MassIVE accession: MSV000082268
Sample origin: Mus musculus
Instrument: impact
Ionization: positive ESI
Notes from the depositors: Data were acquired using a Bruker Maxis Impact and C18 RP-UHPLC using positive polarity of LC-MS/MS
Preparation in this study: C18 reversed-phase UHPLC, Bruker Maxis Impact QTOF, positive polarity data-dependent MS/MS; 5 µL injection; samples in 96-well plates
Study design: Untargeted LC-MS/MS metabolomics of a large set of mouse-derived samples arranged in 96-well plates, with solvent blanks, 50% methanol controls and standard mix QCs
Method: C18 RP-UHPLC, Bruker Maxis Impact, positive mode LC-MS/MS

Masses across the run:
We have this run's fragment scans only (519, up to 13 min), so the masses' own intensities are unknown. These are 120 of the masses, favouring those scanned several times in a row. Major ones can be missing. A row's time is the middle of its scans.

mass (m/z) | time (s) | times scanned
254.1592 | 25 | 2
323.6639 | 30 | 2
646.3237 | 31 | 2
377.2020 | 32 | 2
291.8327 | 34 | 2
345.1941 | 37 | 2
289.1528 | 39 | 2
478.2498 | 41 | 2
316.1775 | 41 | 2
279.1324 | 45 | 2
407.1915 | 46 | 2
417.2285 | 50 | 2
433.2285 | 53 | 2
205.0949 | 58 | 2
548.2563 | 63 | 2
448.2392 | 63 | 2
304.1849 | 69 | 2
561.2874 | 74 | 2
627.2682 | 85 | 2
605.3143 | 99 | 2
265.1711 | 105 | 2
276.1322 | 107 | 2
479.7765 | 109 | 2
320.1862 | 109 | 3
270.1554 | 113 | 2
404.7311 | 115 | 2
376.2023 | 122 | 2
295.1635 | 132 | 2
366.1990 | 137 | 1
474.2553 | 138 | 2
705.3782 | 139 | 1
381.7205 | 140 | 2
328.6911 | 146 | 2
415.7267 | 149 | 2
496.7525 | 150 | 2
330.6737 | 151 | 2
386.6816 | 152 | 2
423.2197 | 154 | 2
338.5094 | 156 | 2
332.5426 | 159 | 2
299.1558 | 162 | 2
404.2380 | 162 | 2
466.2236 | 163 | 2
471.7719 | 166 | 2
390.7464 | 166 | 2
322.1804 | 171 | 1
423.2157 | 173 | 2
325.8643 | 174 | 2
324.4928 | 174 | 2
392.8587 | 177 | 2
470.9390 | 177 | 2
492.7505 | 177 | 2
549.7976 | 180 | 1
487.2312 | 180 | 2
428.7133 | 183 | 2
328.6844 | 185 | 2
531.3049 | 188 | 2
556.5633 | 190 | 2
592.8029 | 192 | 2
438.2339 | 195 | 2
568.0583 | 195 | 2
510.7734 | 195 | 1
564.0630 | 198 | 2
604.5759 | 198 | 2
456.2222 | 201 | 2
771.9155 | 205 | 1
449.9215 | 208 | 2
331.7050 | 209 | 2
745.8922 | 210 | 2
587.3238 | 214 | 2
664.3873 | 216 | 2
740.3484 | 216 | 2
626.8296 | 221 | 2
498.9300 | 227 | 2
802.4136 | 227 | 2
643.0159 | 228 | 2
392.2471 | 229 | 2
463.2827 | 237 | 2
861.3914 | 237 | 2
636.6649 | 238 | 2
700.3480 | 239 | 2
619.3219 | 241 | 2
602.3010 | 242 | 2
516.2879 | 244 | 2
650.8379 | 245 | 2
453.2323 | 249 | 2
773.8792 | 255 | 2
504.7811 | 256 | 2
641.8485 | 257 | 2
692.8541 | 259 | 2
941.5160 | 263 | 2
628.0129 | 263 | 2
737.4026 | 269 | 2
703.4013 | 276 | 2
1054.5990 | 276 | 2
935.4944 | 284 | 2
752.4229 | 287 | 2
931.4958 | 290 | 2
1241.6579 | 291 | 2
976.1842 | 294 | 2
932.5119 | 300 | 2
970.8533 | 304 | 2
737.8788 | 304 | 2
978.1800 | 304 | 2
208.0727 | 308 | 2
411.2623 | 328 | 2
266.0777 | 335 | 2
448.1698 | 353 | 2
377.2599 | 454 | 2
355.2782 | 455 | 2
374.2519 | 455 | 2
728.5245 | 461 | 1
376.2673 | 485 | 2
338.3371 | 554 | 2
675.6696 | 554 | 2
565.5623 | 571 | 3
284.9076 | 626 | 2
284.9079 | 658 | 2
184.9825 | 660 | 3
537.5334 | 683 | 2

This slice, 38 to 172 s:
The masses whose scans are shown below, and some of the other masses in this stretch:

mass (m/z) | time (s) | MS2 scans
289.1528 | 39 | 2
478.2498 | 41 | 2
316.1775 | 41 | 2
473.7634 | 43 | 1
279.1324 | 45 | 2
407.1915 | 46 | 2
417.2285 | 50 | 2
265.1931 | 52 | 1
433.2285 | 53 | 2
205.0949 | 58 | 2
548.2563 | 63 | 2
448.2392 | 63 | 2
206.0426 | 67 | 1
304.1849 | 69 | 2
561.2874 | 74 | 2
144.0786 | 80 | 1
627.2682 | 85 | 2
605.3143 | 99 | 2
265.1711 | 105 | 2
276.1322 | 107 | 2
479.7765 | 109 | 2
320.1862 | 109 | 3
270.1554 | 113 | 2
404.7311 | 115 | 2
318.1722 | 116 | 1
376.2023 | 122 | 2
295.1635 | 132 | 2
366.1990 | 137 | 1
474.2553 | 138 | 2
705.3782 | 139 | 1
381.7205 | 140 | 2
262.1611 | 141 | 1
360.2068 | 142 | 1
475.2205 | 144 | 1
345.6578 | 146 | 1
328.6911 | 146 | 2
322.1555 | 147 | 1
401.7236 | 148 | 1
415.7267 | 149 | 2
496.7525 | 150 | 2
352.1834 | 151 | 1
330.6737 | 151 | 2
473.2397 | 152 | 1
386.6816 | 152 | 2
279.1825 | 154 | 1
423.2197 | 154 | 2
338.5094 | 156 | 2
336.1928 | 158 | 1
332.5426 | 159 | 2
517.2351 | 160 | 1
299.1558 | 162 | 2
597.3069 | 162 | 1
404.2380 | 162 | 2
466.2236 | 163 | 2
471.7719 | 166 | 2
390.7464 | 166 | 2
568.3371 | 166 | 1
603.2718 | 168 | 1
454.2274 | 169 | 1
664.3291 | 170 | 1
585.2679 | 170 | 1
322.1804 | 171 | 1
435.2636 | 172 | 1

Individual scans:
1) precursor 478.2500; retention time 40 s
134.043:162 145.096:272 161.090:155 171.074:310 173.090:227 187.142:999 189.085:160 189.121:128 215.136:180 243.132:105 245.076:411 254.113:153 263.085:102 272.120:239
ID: Formula: undetermined. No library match.

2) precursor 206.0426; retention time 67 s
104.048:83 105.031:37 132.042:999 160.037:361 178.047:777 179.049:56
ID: Ion formula C10H8NO4+; adduct and structure open.

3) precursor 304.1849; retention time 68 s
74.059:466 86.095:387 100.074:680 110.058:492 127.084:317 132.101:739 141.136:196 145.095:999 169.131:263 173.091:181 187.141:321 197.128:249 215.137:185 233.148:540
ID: Ion formula C13H26N3O5+; adduct and structure open. A better scan would help confirm this.

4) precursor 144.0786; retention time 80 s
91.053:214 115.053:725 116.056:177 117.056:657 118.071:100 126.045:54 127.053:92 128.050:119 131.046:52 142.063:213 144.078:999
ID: Neutral losses: NH3 to 127.053. Formula: undetermined. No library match.

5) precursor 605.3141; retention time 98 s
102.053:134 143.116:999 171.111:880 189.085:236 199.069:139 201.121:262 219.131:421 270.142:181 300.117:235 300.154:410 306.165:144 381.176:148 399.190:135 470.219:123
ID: Ion C25H45N6O11+, likely [M+H]+ of C25H44N6O11; structure open.
Assigned peaks: 300.154 C13H22N3O5+; 306.165 C12H24N3O6+; 399.190 C22H27N2O5+

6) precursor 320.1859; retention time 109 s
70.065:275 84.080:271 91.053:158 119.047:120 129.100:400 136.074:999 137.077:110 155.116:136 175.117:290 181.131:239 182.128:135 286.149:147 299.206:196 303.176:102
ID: Low-mass fragments fit 84.080 C5H10N+, 70.065 C4H8N+. Formula: undetermined. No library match.

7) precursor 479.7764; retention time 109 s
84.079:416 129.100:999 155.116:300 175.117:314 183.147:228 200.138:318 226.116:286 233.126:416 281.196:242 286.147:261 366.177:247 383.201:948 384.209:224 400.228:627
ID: Low-mass fragments fit 84.079 C5H10N+. Formula: undetermined. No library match.

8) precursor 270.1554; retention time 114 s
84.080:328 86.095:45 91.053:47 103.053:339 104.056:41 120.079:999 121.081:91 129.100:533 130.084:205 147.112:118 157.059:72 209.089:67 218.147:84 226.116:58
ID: Low-mass fragments fit 147.112 C6H15N2O2+, 84.080 C5H10N+. Tentative formulas, best first: C11H20N5O3+ 0.18. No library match.

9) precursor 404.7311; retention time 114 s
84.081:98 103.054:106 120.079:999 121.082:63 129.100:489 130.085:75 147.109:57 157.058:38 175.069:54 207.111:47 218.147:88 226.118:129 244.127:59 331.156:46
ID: Low-mass fragments fit 103.054 C8H7+, 84.081 C5H10N+. Formula: undetermined. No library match.

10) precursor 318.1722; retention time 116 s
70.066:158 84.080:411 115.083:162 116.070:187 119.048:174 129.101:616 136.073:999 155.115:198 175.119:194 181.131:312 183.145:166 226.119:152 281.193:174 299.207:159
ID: Low-mass fragments fit 116.070 C5H10NO2+, 84.080 C5H10N+, 70.066 C4H8N+. Formula: undetermined. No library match.

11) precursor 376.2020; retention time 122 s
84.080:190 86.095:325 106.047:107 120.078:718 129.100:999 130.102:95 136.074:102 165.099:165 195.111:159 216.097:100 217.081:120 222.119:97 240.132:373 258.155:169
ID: Low-mass fragments fit 86.095 C5H12N+, 84.080 C5H10N+. Formula: undetermined. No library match.

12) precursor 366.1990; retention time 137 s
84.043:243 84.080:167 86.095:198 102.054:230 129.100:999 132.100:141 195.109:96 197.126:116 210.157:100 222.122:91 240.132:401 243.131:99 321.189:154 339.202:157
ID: Low-mass fragments fit 102.054 C4H8NO2+, 86.095 C5H12N+, 84.080 C5H10N+. Formula: undetermined. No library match.

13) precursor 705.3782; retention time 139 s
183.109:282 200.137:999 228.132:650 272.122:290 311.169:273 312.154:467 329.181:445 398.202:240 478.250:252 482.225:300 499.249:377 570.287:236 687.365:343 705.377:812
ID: Ion C29H53N8O12+, likely [M+H]+ of C29H52N8O12; structure open.
Assigned peaks: 228.132 C8H16N6O2+•; 687.365 C29H51N8O11+ (loss of H2O); 705.377 C29H53N8O12+ (precursor)

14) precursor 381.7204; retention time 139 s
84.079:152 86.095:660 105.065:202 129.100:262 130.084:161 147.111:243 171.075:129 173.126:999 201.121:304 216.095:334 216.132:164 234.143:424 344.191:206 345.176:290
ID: Low-mass fragments fit 105.065 C3H9N2O2+, 86.095 C5H12N+. Formula: undetermined. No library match.

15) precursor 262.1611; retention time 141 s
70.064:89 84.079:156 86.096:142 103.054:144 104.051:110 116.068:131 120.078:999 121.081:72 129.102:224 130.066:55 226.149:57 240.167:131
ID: Low-mass fragments fit 103.054 C8H7+, 86.096 C5H12N+, 84.079 C5H10N+, 70.064 C4H8N+. Formula: undetermined. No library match.

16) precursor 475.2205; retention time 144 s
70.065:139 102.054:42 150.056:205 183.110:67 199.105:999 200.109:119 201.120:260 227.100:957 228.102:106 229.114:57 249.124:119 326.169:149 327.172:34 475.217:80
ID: Ion C20H35N4O7S+, likely [M+H]+ of C20H34N4O7S; structure open. Likely class: Polypeptides.
Assigned peaks: 70.065 C4H8N+; 102.054 C4H8NO2+; 150.056 C8H8NO2+; 229.114 C5H17N4O6+; 249.124 C13H17N2O3+; 475.217 C20H35N4O7S+ (precursor)
Possible structures for C20H34N4O7S [M+H]+ (probability): CSCCC(NC(=O)C(NC(=O)C(CCC(=O)O)NC(=O)C1CCCN1)C(C)C)C(=O)O (in silico) 23%; something else 77%

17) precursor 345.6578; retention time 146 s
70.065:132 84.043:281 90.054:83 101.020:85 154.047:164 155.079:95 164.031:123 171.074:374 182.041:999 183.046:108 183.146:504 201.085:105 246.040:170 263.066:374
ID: Low-mass fragments fit 90.054 C3H8NO2+, 70.065 C4H8N+. Formula: undetermined. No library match.

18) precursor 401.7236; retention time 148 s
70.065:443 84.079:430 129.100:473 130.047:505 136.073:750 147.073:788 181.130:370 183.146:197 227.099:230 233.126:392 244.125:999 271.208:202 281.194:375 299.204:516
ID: Low-mass fragments fit 84.079 C5H10N+, 70.065 C4H8N+. Formula: undetermined. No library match.

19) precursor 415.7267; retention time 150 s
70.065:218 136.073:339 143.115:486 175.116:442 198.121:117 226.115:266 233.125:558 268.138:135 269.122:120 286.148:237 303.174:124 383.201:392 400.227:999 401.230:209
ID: Low-mass fragments fit 70.065 C4H8N+. Formula: undetermined. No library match.

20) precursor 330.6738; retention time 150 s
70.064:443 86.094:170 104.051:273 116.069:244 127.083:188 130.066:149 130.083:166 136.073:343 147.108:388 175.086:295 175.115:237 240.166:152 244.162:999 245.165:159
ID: Low-mass fragments fit 130.066 C9H8N+, 70.064 C4H8N+. Formula: undetermined. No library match.

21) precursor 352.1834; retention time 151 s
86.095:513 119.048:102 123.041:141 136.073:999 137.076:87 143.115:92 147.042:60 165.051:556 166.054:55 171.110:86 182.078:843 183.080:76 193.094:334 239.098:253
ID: [M+H]+ of C17H25N3O5; a weak lead is Leu-Gly-Tyr, CC(C)CC(N)C(=O)NCC(=O)NC(Cc1ccc(O)cc1)C(=O)O or something close to it. Likely class: Polypeptides.
Assigned peaks: 123.041 C2H7N2O4+; 165.051 C4H9N2O5+ (loss of C13H17N); 182.078 C4H12N3O5+ (loss of C13H14)

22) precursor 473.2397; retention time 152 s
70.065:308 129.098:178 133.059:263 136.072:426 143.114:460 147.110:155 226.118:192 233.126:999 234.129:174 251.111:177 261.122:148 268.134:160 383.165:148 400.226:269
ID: Low-mass fragments fit 70.065 C4H8N+. Formula: undetermined. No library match.

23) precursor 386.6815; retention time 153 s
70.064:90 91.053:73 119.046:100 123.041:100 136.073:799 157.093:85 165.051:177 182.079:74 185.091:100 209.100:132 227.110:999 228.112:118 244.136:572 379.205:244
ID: Low-mass fragments fit 70.064 C4H8N+. Formula: undetermined. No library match.

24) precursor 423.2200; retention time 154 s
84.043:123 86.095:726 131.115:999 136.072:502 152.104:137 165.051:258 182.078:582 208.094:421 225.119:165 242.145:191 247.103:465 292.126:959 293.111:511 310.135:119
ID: Ion formula C20H31N4O6+; adduct and structure open. Likely class: Polypeptides.
Assigned peaks: 152.104 C7H12N4+•; 165.051 C4H9N2O5+; 225.119 C6H17N4O5+ (loss of C14H14O); 247.103 C8H15N4O5+ (loss of C12H16O); 293.111 C14H17N2O5+ (loss of C6H14N2O)

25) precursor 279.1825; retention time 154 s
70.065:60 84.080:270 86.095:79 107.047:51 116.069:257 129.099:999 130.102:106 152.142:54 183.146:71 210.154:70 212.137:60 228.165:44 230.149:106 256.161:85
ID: Low-mass fragments fit 86.095 C5H12N+, 84.080 C5H10N+, 70.065 C4H8N+. Formula: undetermined. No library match.

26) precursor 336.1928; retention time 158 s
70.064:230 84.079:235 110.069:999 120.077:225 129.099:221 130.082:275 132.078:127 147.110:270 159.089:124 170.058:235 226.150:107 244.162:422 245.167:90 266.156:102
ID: Low-mass fragments fit 70.064 C4H8N+. Formula: undetermined. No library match.

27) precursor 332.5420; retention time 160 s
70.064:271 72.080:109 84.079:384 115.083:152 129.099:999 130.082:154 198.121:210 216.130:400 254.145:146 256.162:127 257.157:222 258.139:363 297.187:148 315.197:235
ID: Low-mass fragments fit 84.079 C5H10N+, 72.080 C4H10N+, 70.064 C4H8N+. Formula: undetermined. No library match.

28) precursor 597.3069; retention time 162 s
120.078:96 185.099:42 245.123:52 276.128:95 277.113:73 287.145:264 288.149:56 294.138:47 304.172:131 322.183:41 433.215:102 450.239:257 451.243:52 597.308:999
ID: Formula: undetermined. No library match.

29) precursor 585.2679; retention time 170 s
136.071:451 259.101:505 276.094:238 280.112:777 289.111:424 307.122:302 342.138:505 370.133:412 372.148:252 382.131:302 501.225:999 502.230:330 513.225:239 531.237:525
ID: Neutral losses: 3 H2O to 531.237. Formula: undetermined. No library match.

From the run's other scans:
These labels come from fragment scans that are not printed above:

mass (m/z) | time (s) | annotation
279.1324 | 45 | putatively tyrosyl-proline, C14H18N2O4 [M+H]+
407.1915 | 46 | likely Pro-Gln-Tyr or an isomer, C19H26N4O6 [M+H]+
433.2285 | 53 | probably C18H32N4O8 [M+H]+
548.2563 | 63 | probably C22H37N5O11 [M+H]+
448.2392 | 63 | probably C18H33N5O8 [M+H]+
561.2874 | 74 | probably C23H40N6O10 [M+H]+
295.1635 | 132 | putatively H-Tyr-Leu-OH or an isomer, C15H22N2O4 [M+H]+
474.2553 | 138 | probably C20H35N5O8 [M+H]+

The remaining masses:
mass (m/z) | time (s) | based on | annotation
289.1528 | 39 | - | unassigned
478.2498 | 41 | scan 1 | unassigned
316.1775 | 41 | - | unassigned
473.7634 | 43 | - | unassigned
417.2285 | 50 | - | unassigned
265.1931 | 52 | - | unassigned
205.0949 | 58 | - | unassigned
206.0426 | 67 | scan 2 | probably C10H8NO4+
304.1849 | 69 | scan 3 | probably C13H26N3O5+
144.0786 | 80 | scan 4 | unassigned
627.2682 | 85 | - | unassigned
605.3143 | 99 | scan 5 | probably C25H44N6O11 [M+H]+
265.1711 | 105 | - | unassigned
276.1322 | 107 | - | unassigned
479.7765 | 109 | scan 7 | unassigned
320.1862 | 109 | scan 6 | unassigned
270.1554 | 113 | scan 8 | unassigned
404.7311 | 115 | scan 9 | unassigned
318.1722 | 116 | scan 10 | unassigned
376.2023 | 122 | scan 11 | unassigned
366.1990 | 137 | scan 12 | unassigned
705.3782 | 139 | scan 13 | probably C29H52N8O12 [M+H]+
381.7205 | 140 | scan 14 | unassigned
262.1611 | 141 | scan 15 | unassigned
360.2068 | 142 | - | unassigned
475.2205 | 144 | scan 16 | probably C20H34N4O7S [M+H]+
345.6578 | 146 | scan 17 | unassigned
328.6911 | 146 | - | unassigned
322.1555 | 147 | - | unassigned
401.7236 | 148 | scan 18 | unassigned
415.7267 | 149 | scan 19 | unassigned
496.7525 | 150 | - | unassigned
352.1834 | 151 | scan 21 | tentatively Leu-Gly-Tyr or an isomer, C17H25N3O5 [M+H]+
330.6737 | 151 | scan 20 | unassigned
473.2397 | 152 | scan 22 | unassigned
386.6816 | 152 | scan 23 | unassigned
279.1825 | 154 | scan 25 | unassigned
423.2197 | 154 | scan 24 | C20H31N4O6+
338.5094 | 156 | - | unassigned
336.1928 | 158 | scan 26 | unassigned
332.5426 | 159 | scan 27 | unassigned
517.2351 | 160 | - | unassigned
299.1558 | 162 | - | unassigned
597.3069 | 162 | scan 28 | unassigned
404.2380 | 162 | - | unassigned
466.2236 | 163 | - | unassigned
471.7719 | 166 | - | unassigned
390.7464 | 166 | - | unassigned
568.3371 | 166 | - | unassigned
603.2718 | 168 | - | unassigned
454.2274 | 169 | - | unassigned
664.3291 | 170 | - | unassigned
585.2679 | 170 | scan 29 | unassigned
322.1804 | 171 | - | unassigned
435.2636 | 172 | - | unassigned